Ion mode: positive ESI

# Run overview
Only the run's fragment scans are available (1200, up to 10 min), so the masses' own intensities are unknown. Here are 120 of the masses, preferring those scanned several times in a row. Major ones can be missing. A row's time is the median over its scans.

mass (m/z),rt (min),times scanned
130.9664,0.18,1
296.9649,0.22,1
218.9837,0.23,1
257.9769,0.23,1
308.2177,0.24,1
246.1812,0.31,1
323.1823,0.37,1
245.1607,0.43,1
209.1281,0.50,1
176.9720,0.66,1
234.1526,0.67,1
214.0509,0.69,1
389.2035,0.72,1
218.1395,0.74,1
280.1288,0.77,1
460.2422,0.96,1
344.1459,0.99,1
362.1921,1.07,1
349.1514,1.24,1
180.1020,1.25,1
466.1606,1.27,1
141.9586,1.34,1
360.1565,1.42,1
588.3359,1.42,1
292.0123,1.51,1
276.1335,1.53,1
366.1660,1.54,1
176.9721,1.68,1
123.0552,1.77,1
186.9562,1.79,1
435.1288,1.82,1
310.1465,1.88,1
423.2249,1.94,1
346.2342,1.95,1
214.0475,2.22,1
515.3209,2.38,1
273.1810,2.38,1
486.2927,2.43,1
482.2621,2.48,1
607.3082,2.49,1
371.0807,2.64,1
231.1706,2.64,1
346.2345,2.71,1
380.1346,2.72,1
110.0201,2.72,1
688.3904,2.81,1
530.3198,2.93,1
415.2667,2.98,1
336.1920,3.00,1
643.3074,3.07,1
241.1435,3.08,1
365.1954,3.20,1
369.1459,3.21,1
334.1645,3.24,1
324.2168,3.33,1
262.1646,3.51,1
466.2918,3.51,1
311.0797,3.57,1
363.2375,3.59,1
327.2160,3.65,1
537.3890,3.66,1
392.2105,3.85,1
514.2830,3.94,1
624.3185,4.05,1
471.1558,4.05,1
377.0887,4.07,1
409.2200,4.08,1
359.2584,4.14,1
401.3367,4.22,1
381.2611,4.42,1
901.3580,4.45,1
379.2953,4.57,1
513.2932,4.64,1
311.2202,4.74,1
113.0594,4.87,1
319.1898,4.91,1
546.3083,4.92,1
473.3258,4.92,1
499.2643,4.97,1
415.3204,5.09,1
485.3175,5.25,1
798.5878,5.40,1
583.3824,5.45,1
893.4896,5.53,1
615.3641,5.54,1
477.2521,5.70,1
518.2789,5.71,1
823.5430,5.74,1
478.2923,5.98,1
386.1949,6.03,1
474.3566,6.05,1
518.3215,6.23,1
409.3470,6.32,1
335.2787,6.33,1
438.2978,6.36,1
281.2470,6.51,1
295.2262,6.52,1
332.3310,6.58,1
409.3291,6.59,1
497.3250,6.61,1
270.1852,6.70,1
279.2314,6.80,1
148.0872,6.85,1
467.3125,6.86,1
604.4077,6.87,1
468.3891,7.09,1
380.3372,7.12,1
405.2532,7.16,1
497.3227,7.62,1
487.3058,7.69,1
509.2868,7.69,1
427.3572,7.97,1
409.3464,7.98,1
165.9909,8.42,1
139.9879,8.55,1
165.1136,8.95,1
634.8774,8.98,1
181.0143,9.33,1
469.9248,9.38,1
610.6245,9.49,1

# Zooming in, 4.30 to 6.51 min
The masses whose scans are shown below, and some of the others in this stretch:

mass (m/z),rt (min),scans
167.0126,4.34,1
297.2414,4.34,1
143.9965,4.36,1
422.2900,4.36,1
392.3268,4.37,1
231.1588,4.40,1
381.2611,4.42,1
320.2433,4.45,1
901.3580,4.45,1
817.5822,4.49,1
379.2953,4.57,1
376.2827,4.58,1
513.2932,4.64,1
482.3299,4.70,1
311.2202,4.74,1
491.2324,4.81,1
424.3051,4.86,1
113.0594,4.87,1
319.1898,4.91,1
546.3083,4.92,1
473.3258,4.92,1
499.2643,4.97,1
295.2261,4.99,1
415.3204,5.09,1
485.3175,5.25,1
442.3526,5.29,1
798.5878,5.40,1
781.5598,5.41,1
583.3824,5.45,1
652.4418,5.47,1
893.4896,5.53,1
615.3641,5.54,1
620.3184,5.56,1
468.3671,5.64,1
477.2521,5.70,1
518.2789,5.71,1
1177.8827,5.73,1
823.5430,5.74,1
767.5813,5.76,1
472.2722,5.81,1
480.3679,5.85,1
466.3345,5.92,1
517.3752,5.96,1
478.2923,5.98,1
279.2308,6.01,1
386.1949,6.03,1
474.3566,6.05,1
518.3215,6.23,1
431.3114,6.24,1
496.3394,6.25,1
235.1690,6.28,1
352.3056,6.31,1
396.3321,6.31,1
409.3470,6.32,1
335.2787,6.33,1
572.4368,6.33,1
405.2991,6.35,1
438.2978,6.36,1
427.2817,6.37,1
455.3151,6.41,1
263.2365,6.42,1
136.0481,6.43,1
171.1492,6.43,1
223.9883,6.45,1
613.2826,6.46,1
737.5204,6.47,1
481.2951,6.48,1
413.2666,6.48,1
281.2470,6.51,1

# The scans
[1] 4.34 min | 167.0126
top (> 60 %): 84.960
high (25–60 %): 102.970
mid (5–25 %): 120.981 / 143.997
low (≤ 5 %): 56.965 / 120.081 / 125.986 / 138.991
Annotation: Likely inorganic or metal-containing ion. Confidence 0.80.

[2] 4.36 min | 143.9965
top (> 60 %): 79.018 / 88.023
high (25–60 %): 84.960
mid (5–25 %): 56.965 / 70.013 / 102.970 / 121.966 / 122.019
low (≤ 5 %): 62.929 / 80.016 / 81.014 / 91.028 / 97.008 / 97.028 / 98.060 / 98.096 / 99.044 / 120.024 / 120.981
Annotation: Likely inorganic or metal-containing ion. A better scan would help confirm this. Confidence 0.76.

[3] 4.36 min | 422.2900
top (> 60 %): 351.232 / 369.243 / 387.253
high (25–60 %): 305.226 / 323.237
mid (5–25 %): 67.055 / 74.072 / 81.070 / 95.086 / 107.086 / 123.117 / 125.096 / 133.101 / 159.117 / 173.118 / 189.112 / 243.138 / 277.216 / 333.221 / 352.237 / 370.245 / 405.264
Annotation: [M+NH4]+ of C24H36O5; a weak lead is 3a-7,12-diketo-cholanic-acid, CC(CCC(=O)O)C1CCC2C3C(=O)CC4CC(O)CCC4(C)C3CC(=O)C12C or something close to it. Confidence 0.62. Class: Steroids and steroid derivatives.
Ranked candidates for C24H36O5 [M+NH4]+: 3a-7,12-diketo-cholanic-acid, CC(CCC(=O)O)C1CCC2C3C(=O)CC4CC(O)CCC4(C)C3CC(=O)C12C (32%); 3alpha-Hydroxy-1,7-dioxo-5beta-cholan-24-oic Acid, CC(CCC(=O)O)C1CCC2C3C(=O)CC4CC(O)CC(=O)C4(C)C3CCC12C (5%); CC(CCC(=O)O)C1CCC2C3CC(=O)C4CC(=O)CCC4(C)C3CC(O)C12C (3%); something else (60%)
Peaks: 67.055 = C5H7+; 81.070 = C6H9+; 95.086 = C7H11+; 107.086 = C8H11+; 123.117 = C9H15+; 125.096 = C8H13O+; 133.101 = C10H13+; 159.117 = C12H15+; 173.118 = C9H17O3+; 189.112 = C9H17O4+; 277.216 = C18H29O2+ loss of C6H11NO3; 305.226 = C23H29+; 323.237 = C23H31O+; 333.221 = C24H29O+; 351.232 = C24H31O2+; 369.243 = C24H33O3+ loss of 2 H2O + NH3; 387.253 = C24H35O4+ loss of H2O + NH3; 405.264 = C24H37O5+ loss of NH3

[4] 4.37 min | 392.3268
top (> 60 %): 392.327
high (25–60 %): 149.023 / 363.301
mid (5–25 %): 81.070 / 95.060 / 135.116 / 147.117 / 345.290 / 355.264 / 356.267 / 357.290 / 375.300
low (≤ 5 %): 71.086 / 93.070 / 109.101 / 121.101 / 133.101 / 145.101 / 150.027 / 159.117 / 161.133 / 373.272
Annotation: Best ion formula, uncertain: C23H42N3O2+. Confidence 0.54.
Peaks: 71.086 = C5H11+; 81.070 = C6H9+; 93.070 = C7H9+; 95.060 = C5H7N2+; 109.101 = C8H13+; 121.101 = C9H13+; 133.101 = C10H13+; 135.116 = C10H15+; 145.101 = C11H13+; 147.117 = C11H15+; 159.117 = C12H15+; 161.133 = C12H17+; 345.290 = C22H37N2O+ loss of CH5NO; 357.290 = C23H37N2O+ loss of H2O + NH3; 363.301 = C22H39N2O2+ loss of CH3N; 375.300 = C23H39N2O2+ loss of NH3; 392.327 = C23H42N3O2+ precursor

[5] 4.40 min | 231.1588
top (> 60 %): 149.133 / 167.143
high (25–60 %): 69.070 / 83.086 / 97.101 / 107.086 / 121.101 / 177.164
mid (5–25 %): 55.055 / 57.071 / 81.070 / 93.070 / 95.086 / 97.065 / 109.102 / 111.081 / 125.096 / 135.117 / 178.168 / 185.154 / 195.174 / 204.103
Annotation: C12H23O4+; most likely C12H22O4 as [M+H]+. No structure assigned. Confidence 0.97. Class: Fatty Acyls.
Ranked candidates for C12H22O4 [M+H]+: Dodecanedioic acid, O=C(O)CCCCCCCCCCC(=O)O (39%); something else (61%)
Peaks: 55.055 = C4H7+ loss of C8H16O4; 57.071 = C4H9+ loss of C8H14O4; 69.070 = C5H9+ loss of C7H14O4; 81.070 = C6H9+ loss of C6H14O4; 83.086 = C6H11+ loss of C6H12O4; 93.070 = C7H9+; 95.086 = C7H11+ loss of C5H12O4; 97.065 = C6H9O+ loss of C6H14O3; 97.101 = C7H13+ loss of C5H10O4; 107.086 = C8H11+; 109.102 = C8H13+ loss of C4H10O4; 111.081 = C7H11O+ loss of C5H12O3; 121.101 = C9H13+; 125.096 = C8H13O+ loss of C4H10O3; 135.117 = C10H15+; 149.133 = C11H17+; 167.143 = C11H19O+ loss of CH2O2 + H2O; 185.154 = C11H21O2+ loss of CH2O2

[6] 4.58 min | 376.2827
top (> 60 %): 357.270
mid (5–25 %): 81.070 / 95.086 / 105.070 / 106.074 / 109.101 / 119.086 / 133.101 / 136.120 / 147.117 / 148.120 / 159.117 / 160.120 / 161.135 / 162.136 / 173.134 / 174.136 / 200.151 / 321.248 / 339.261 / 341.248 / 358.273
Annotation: Best ion formula, uncertain: C23H38NO3+. Some main peaks are unassigned, so the spectrum may be mixed.

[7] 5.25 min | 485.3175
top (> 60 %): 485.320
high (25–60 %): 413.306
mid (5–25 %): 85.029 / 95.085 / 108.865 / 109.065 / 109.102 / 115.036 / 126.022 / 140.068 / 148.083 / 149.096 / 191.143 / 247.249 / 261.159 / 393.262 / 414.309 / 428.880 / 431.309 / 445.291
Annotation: Low-mass fragments fit 109.102 C8H13+, 95.085 C7H11+, 85.029 C4H5O2+.

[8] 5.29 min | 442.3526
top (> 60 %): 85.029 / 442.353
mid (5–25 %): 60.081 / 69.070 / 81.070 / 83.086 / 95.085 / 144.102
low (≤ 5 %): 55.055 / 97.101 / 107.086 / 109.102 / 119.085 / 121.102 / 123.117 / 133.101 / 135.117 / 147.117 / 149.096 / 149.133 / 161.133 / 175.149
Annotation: Fragments are those of a acylcarnitine. Mass fits CAR 18:1;O, C25H47NO5, as [M+H]+.
Peaks: 60.081 = C3H10N+; 69.070 = C5H9+; 81.070 = C6H9+; 83.086 = C6H11+; 85.029 = C4H5O2+; 95.085 = C7H11+; 109.102 = C8H13+; 133.101 = C10H13+; 135.117 = C10H15+; 144.102 = C7H14NO2+; 149.096 = C10H13O+; 442.353 = C25H48NO5+ precursor

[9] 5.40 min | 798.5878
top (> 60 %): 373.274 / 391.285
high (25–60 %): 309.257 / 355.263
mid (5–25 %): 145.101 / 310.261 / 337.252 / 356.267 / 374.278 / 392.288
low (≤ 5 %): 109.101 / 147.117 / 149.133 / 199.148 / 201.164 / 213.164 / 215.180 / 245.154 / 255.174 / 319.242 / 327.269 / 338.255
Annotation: Likely 12-Ketolithocholic acid, CC(CCC(=O)O)C1CCC2C3CCC4CC(O)CCC4(C)C3CC(=O)C12C or a close isomer (C24H38O4, [2M+NH4]+). Confidence 0.77. Class: Steroids and steroid derivatives. This ion alone may not settle the call.
Peaks: 145.101 = C11H13+; 149.133 = C11H17+; 215.180 = C16H23+; 309.257 = C23H33+; 319.242 = C24H31+; 337.252 = C24H33O+; 355.263 = C24H35O2+; 373.274 = C24H37O3+; 391.285 = C24H39O4+

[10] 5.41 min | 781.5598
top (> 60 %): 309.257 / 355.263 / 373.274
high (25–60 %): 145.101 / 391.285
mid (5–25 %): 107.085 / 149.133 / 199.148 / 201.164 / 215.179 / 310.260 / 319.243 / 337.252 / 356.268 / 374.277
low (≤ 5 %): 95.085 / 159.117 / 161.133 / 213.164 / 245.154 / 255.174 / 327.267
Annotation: Appears at about the same time as scan 9, and the two masses fit one molecule, C24H38O4, as [2M+NH4]+ there and [2M+H]+ here. So this ion is probably C48H77O8+.
Peaks: 95.085 = C7H11+; 107.085 = C8H11+; 145.101 = C11H13+; 149.133 = C11H17+; 159.117 = C12H15+; 161.133 = C12H17+; 199.148 = C15H19+; 201.164 = C15H21+; 213.164 = C16H21+; 215.179 = C16H23+; 245.154 = C16H21O2+; 255.174 = C18H23O+; 309.257 = C23H33+; 319.243 = C24H31+; 327.267 = C23H35O+; 337.252 = C24H33O+; 355.263 = C24H35O2+; 373.274 = C24H37O3+; 391.285 = C24H39O4+

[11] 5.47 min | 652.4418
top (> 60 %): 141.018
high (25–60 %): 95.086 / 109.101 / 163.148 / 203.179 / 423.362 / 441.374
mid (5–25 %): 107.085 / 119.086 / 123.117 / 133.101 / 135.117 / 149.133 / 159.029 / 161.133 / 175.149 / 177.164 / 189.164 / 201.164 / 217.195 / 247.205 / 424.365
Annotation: C36H62NO9+; most likely C36H58O9 as [M+NH4]+. No structure assigned. Confidence 0.96.
Peaks: 95.086 = C7H11+; 107.085 = C8H11+; 109.101 = C8H13+; 119.086 = C9H11+; 123.117 = C9H15+; 133.101 = C10H13+; 135.117 = C10H15+; 141.018 = C6H5O4+; 149.133 = C11H17+; 159.029 = C6H7O5+; 161.133 = C12H17+; 163.148 = C12H19+; 175.149 = C13H19+; 177.164 = C13H21+; 189.164 = C14H21+; 201.164 = C15H21+; 203.179 = C15H23+; 217.195 = C16H25+; 247.205 = C17H27O+; 423.362 = C30H47O+; 441.374 = C30H49O2+

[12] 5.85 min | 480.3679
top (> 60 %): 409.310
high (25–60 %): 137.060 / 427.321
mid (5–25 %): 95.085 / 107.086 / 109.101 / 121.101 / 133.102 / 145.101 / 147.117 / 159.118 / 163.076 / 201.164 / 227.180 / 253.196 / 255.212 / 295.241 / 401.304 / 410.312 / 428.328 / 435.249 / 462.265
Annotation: C28H50NO5+; most likely C28H46O5 as [M+NH4]+. No structure assigned. Confidence 0.92. Class: Steroids and steroid derivatives.
Peaks: 95.085 = C7H11+; 107.086 = C8H11+; 109.101 = C8H13+; 121.101 = C9H13+; 133.102 = C10H13+; 137.060 = C8H9O2+; 145.101 = C11H13+; 147.117 = C11H15+; 159.118 = C12H15+; 163.076 = C10H11O2+; 201.164 = C15H21+; 227.180 = C17H23+; 253.196 = C19H25+; 255.212 = C19H27+; 401.304 = C26H41O3+; 409.310 = C28H41O2+; 427.321 = C28H43O3+ loss of 2 H2O + NH3

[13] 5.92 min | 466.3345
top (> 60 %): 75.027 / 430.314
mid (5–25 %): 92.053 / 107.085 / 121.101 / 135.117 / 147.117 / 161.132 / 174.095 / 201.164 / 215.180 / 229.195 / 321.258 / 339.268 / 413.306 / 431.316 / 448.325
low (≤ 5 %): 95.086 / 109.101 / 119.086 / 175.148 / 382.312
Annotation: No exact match. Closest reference: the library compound, CSCCCNC(=O)CCC(C)C1CCC2C3C(O)CC4CC(O)CCC4(C)C3CCC12C ([M+H]+ 480.3506), shifted by -14.0157 (-CH2). Ion C27H48NO3S+, neutral C27H47NO3S. Probably one CH2 fewer (demethylated form or lower homolog); the site is not known. The scaffold is a hypothesis.
Peaks: 75.027 = C3H7S+; 92.053 = C3H10NS+; 107.085 = C8H11+; 119.086 = C9H11+; 121.101 = C9H13+; 135.117 = C10H15+; 147.117 = C11H15+; 161.132 = C12H17+; 174.095 = C8H16NOS+; 175.148 = C13H19+; 201.164 = C15H21+; 215.180 = C16H23+; 229.195 = C17H25+; 321.258 = C24H33+; 339.268 = C24H35O+; 430.314 = C27H44NOS+ loss of 2 H2O; 448.325 = C27H46NO2S+ loss of H2O

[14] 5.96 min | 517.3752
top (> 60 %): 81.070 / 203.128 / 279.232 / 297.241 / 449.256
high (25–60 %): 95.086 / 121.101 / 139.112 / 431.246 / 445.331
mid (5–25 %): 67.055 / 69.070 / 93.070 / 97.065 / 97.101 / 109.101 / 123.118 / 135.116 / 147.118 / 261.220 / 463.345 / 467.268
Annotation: C28H53O8+; most likely C28H52O8 as [M+H]+. No structure assigned. Confidence 0.93. Class: Fatty Acyls.
Peaks: 67.055 = C5H7+; 69.070 = C5H9+; 81.070 = C6H9+; 93.070 = C7H9+; 95.086 = C7H11+; 97.065 = C6H9O+; 97.101 = C7H13+; 109.101 = C8H13+; 121.101 = C9H13+; 123.118 = C9H15+; 135.116 = C10H15+; 139.112 = C9H15O+; 147.118 = C11H15+; 203.128 = C10H19O4+; 261.220 = C18H29O+; 279.232 = C18H31O2+; 297.241 = C18H33O3+; 445.331 = C28H45O4+

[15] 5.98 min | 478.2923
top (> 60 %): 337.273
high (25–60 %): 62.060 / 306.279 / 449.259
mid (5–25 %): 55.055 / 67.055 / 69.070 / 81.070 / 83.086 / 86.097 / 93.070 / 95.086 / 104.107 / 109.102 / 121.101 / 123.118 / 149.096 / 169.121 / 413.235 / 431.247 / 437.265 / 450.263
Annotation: Lipid: LPE 18:2 (C23H44NO7P, [M+H]+).
Peaks: 55.055 = C4H7+; 62.060 = C2H8NO+; 67.055 = C5H7+; 69.070 = C5H9+; 81.070 = C6H9+; 83.086 = C6H11+; 93.070 = C7H9+; 95.086 = C7H11+; 109.102 = C8H13+; 121.101 = C9H13+; 123.118 = C9H15+; 149.096 = C10H13O+; 306.279 = C20H36NO+ loss of C3H9O6P; 337.273 = C21H37O3+ loss of C2H8NO4P; 437.265 = C21H42O7P+ loss of C2H3N

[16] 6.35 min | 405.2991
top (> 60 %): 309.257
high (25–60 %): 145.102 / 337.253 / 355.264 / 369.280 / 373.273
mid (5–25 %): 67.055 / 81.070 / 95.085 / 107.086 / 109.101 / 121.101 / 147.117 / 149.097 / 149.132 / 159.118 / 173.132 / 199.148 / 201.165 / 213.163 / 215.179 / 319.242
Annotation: Level 3: C25H40O4 | [M+H]+ | methyl (3alpha)-3-hydroxy-12-oxocholan-24-oate or isomer | C12CCC3C(CC(=O)C4(C)C(C(C)CCC(=O)OC)CCC34)C1(C)CCC(O)C2. Compound class: Steroids and steroid derivatives.
Peaks: 81.070 = C6H9+; 95.085 = C7H11+; 107.086 = C8H11+; 109.101 = C8H13+; 121.101 = C9H13+; 145.102 = C11H13+; 147.117 = C11H15+; 149.132 = C11H17+; 159.118 = C12H15+; 173.132 = C13H17+; 199.148 = C15H19+; 201.165 = C15H21+; 213.163 = C16H21+ loss of C9H20O4; 215.179 = C16H23+ loss of C9H18O4; 309.257 = C23H33+; 319.242 = C24H31+; 337.253 = C24H33O+; 355.264 = C24H35O2+; 369.280 = C25H37O2+ loss of 2 H2O; 373.273 = C24H37O3+ loss of CH4O

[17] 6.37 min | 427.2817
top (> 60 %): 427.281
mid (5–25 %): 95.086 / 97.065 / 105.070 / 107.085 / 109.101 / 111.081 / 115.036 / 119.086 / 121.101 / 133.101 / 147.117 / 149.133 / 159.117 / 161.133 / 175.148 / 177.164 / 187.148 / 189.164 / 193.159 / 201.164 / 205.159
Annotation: Elutes with scan 16, and the two masses fit one molecule, C25H40O4, as [M+H]+ there and [M+Na]+ here. Likely methyl (3alpha)-3-hydroxy-12-oxocholan-24-oate, COC(=O)CCC(C)C1CCC2C3CCC4CC(O)CCC4(C)C3CC(=O)C12C or a close isomer (C25H40O4, [M+Na]+). Confidence 0.88. Class: Steroids and steroid derivatives. This ion alone may not settle the call.
Peaks: 95.086 = C7H11+; 97.065 = C6H9O+; 105.070 = C8H9+; 107.085 = C8H11+; 109.101 = C8H13+; 111.081 = C7H11O+; 115.036 = C3H8NaO3+; 119.086 = C9H11+; 121.101 = C9H13+; 133.101 = C10H13+; 147.117 = C11H15+; 149.133 = C11H17+; 159.117 = C12H15+; 161.133 = C12H17+; 175.148 = C13H19+; 177.164 = C13H21+; 187.148 = C14H19+; 189.164 = C14H21+; 193.159 = C13H21O+; 201.164 = C15H21+; 205.159 = C14H21O+; 427.281 = C25H40NaO4+ precursor

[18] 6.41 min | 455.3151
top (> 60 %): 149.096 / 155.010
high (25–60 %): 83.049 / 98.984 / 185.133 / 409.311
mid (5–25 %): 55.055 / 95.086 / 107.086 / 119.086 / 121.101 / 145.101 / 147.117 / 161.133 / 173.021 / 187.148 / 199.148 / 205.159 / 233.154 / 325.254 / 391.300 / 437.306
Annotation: Best ion formula, uncertain: C29H43O4+. Confidence 0.86.
Ranked candidates for C29H42O4 [M+H]+: CC1(C)CCC2(C(=O)O)CCC3C(=CC(=O)C4C3(C)CCC3C(C)(C)C(=O)CCC34C)C2C1 (12%); CC1C(=O)CCC2(C)C3=CC(=O)C4C5CC(C)(C)CCC5(C(=O)O)CCC4(C)C3(C)CCC12 (4%); something else (84%)
Peaks: 55.055 = C4H7+; 83.049 = C5H7O+; 95.086 = C7H11+; 107.086 = C8H11+; 119.086 = C9H11+; 121.101 = C9H13+; 145.101 = C11H13+; 147.117 = C11H15+; 149.096 = C10H13O+; 161.133 = C12H17+; 185.133 = C14H17+; 187.148 = C14H19+; 199.148 = C15H19+; 205.159 = C14H21O+; 233.154 = C15H21O2+; 325.254 = C23H33O+ loss of C6H10O3; 391.300 = C28H39O+ loss of CH2O2 + H2O; 409.311 = C28H41O2+ loss of CH2O2; 437.306 = C29H41O3+ loss of H2O

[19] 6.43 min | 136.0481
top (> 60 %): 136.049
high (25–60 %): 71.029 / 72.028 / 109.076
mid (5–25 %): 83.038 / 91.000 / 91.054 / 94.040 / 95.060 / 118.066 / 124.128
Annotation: Best ion formula, uncertain: C4H7N3NaO+. This ion alone may not settle the call.

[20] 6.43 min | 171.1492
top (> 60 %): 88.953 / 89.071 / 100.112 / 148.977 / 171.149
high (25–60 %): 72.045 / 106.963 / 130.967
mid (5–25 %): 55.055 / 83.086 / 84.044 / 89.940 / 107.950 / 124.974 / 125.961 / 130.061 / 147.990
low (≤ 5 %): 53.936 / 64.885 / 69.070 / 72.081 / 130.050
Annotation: C9H19N2O+; most likely C9H18N2O as [M+H]+. No structure assigned. Some main peaks are unassigned, so the spectrum may be mixed.

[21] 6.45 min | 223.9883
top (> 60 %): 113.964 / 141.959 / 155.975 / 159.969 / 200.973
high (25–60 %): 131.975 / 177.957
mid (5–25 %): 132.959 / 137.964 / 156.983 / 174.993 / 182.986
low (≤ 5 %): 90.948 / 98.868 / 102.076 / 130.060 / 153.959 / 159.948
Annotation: Likely inorganic or metal-containing ion. Confidence 0.80.

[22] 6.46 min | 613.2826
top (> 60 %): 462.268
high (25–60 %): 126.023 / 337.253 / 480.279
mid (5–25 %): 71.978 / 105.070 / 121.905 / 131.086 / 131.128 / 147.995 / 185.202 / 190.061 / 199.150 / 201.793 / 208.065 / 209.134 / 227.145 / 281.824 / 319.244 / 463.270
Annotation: [M+NH4]+ of C26H45NO10S2; a weak lead is 3-Sulfocholyltaurine, CC(CCC(=O)NCCS(=O)(=O)O)C1CCC2C3C(O)CC4CC(OS(=O)(=O)O)CCC4(C)C3CC(O)C12C or something close to it. Confidence 0.52. Class: Steroids and steroid derivatives.
Ranked candidates for C26H45NO10S2 [M+NH4]+: 3-Sulfocholyltaurine, CC(CCC(=O)NCCS(=O)(=O)O)C1CCC2C3C(O)CC4CC(OS(=O)(=O)O)CCC4(C)C3CC(O)C12C (28%); CC(CCC(=O)NCCS(=O)(=O)O)C1CCC2C3C(OS(=O)(=O)O)CC4CC(O)CCC4(C)C3CC(O)C12C (14%); CC(CCC(=O)NCCS(=O)(=O)O)C1CCC2C3C(O)CC4CC(O)CCC4(C)C3CC(OS(=O)(=O)O)C12C (in silico) (3%); something else (55%)
Peaks: 105.070 = C8H9+; 126.023 = C2H8NO3S+; 131.086 = C10H11+; 185.202 = C11H25N2+; 208.065 = C7H14NO4S+; 319.244 = C21H35S+; 462.268 = C22H40NO9+ loss of C4H9NOS2

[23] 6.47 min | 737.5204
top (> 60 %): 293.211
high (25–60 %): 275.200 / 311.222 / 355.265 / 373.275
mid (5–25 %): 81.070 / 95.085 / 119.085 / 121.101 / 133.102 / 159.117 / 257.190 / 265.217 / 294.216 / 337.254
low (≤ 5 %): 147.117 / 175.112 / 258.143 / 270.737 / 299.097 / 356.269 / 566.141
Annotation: Ranked ion formulas (unconfirmed): C42H73O10+, score 0.75; C41H74N2O7P+, score 0.09. Top candidate: [M+H]+ of C42H72O10. Assuming C42H73O10+: fragment formulas: 373.275 C24H37O3+, 355.265 C24H35O2+, 337.254 C24H33O+, 311.222 C18H31O4+, 299.097 C10H19O10+, 293.211 C18H29O3+, 275.200 C18H27O2+, 265.217 C17H29O2+, 257.190 C18H25O+, 175.112 C12H15O+, 159.117 C12H15+, 147.117 C11H15+, 133.102 C10H13+, 121.101 C9H13+, 119.085 C9H11+, 95.085 C7H11+, 81.070 C6H9+.

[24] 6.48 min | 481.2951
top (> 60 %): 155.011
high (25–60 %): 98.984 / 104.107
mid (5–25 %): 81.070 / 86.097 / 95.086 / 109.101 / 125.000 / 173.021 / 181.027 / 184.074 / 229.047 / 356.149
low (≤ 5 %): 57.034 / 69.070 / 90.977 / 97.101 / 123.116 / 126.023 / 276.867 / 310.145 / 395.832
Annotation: Low-mass fragments fit 109.101 C8H13+, 104.107 C5H14NO+, 95.086 C7H11+, 86.097 C5H12N+, 81.070 C6H9+. Often a marker: 104.107 (choline); isomers are possible.

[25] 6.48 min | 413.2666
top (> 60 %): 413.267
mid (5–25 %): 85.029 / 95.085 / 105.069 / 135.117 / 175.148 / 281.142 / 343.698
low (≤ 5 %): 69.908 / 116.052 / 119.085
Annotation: Best ion formula, uncertain: C26H37O4+. A better scan would help confirm this. Confidence 0.81.
Peaks: 85.029 = C4H5O2+; 95.085 = C7H11+; 105.069 = C8H9+; 119.085 = C9H11+; 135.117 = C10H15+; 175.148 = C13H19+; 413.267 = C26H37O4+ precursor

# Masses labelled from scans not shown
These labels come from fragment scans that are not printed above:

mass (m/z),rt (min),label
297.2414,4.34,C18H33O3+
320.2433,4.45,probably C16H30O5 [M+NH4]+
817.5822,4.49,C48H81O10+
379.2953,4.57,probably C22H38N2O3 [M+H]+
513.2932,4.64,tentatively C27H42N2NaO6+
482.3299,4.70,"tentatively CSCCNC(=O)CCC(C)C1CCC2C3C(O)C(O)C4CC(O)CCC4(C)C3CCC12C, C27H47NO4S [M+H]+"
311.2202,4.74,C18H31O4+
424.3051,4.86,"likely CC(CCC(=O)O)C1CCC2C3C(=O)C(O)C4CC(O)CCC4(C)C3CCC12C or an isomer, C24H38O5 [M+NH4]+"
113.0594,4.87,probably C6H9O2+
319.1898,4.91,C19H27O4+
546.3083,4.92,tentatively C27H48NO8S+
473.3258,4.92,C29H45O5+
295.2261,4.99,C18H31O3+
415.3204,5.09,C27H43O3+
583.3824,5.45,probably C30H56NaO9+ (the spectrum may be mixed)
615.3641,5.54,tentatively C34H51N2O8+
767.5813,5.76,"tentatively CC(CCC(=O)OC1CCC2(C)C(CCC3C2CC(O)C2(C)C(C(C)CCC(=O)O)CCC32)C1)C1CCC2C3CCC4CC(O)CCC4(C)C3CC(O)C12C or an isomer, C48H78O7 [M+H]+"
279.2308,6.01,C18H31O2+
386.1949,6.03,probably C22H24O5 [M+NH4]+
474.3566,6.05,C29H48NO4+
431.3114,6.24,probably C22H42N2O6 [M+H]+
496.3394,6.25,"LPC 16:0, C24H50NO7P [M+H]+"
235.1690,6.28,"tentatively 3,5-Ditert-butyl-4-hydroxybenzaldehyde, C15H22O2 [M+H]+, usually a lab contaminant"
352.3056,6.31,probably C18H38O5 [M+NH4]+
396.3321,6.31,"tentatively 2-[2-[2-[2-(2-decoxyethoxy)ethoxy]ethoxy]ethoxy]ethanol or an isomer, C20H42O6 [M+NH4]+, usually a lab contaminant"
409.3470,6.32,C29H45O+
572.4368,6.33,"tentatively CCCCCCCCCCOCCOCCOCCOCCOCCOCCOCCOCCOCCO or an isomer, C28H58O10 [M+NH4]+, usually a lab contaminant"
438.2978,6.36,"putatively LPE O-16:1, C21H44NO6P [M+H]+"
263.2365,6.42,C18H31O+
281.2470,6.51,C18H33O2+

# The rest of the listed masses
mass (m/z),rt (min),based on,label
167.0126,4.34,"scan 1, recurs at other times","probably an inorganic or metal-containing ion (perhaps background, or a peak's tail)"
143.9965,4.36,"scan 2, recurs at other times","probably an inorganic or metal-containing ion (perhaps background, or a peak's tail)"
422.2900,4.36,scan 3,"tentatively 3a-7,12-diketo-cholanic-acid or an isomer, C24H36O5 [M+NH4]+"
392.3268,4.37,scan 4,tentatively C23H42N3O2+
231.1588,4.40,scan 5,probably C12H22O4 [M+H]+
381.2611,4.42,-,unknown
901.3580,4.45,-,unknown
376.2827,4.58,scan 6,tentatively C23H38NO3+ (the spectrum may be mixed)
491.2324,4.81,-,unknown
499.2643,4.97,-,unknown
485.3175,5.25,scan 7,unknown
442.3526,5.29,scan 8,"CAR 18:1;O, C25H47NO5 [M+H]+"
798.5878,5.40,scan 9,"likely 12-Ketolithocholic acid or an isomer, C24H38O4 [2M+NH4]+"
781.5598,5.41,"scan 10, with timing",probably [2M+H]+ of the molecule that gives 798.5878 (likely 12-Ketolithocholic acid or an isomer)
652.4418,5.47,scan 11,probably C36H58O9 [M+NH4]+
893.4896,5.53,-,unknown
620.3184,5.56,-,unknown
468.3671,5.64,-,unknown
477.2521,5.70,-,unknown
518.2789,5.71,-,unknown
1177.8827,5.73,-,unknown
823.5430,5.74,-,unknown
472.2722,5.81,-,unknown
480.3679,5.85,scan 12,probably C28H46O5 [M+NH4]+
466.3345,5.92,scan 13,probably C27H47NO3S [M+H]+
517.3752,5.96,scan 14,probably C28H52O8 [M+H]+
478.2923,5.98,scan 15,"LPE 18:2, C23H44NO7P [M+H]+"
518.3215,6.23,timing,probably [M+Na]+ of the molecule that gives 496.3394 (LPC 16:0)
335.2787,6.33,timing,probably [M+H]+ of the molecule that gives 352.3056 (C18H38O5)
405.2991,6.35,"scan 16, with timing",probably [M+H]+ of the molecule that gives 427.2817 (C25H40O4)
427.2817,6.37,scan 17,"likely methyl (3alpha)-3-hydroxy-12-oxocholan-24-oate or an isomer, C25H40O4 [M+Na]+"
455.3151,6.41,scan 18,tentatively C29H43O4+
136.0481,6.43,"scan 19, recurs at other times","tentatively C4H7N3NaO+ (perhaps background, or a peak's tail)"
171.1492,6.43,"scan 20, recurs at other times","probably C9H18N2O [M+H]+ (the spectrum may be mixed) (perhaps background, or a peak's tail)"
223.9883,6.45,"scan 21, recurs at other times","probably an inorganic or metal-containing ion (perhaps background, or a peak's tail)"
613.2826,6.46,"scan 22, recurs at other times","tentatively 3-Sulfocholyltaurine or an isomer, C26H45NO10S2 [M+NH4]+ (perhaps background, or a peak's tail)"
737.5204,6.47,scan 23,unknown
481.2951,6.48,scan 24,unknown
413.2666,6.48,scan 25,tentatively C26H37O4+

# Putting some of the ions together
- At 5.40 min, 2 masses probably come from one molecule, likely 12-Ketolithocholic acid or an isomer (C24H38O4): 798.5878 [2M+NH4]+ and 781.5598 [2M+H]+.
- At 6.25 min, 2 masses probably come from one molecule, LPC 16:0 (C24H50NO7P): 496.3394 [M+H]+ and 518.3215 [M+Na]+.
- At 6.31 min, 2 masses probably come from one molecule, C18H38O5: 352.3056 [M+NH4]+ and 335.2787 [M+H]+.
- At 6.37 min, 2 masses probably come from one molecule, likely methyl (3alpha)-3-hydroxy-12-oxocholan-24-oate or an isomer (C25H40O4): 427.2817 [M+Na]+ and 405.2991 [M+H]+.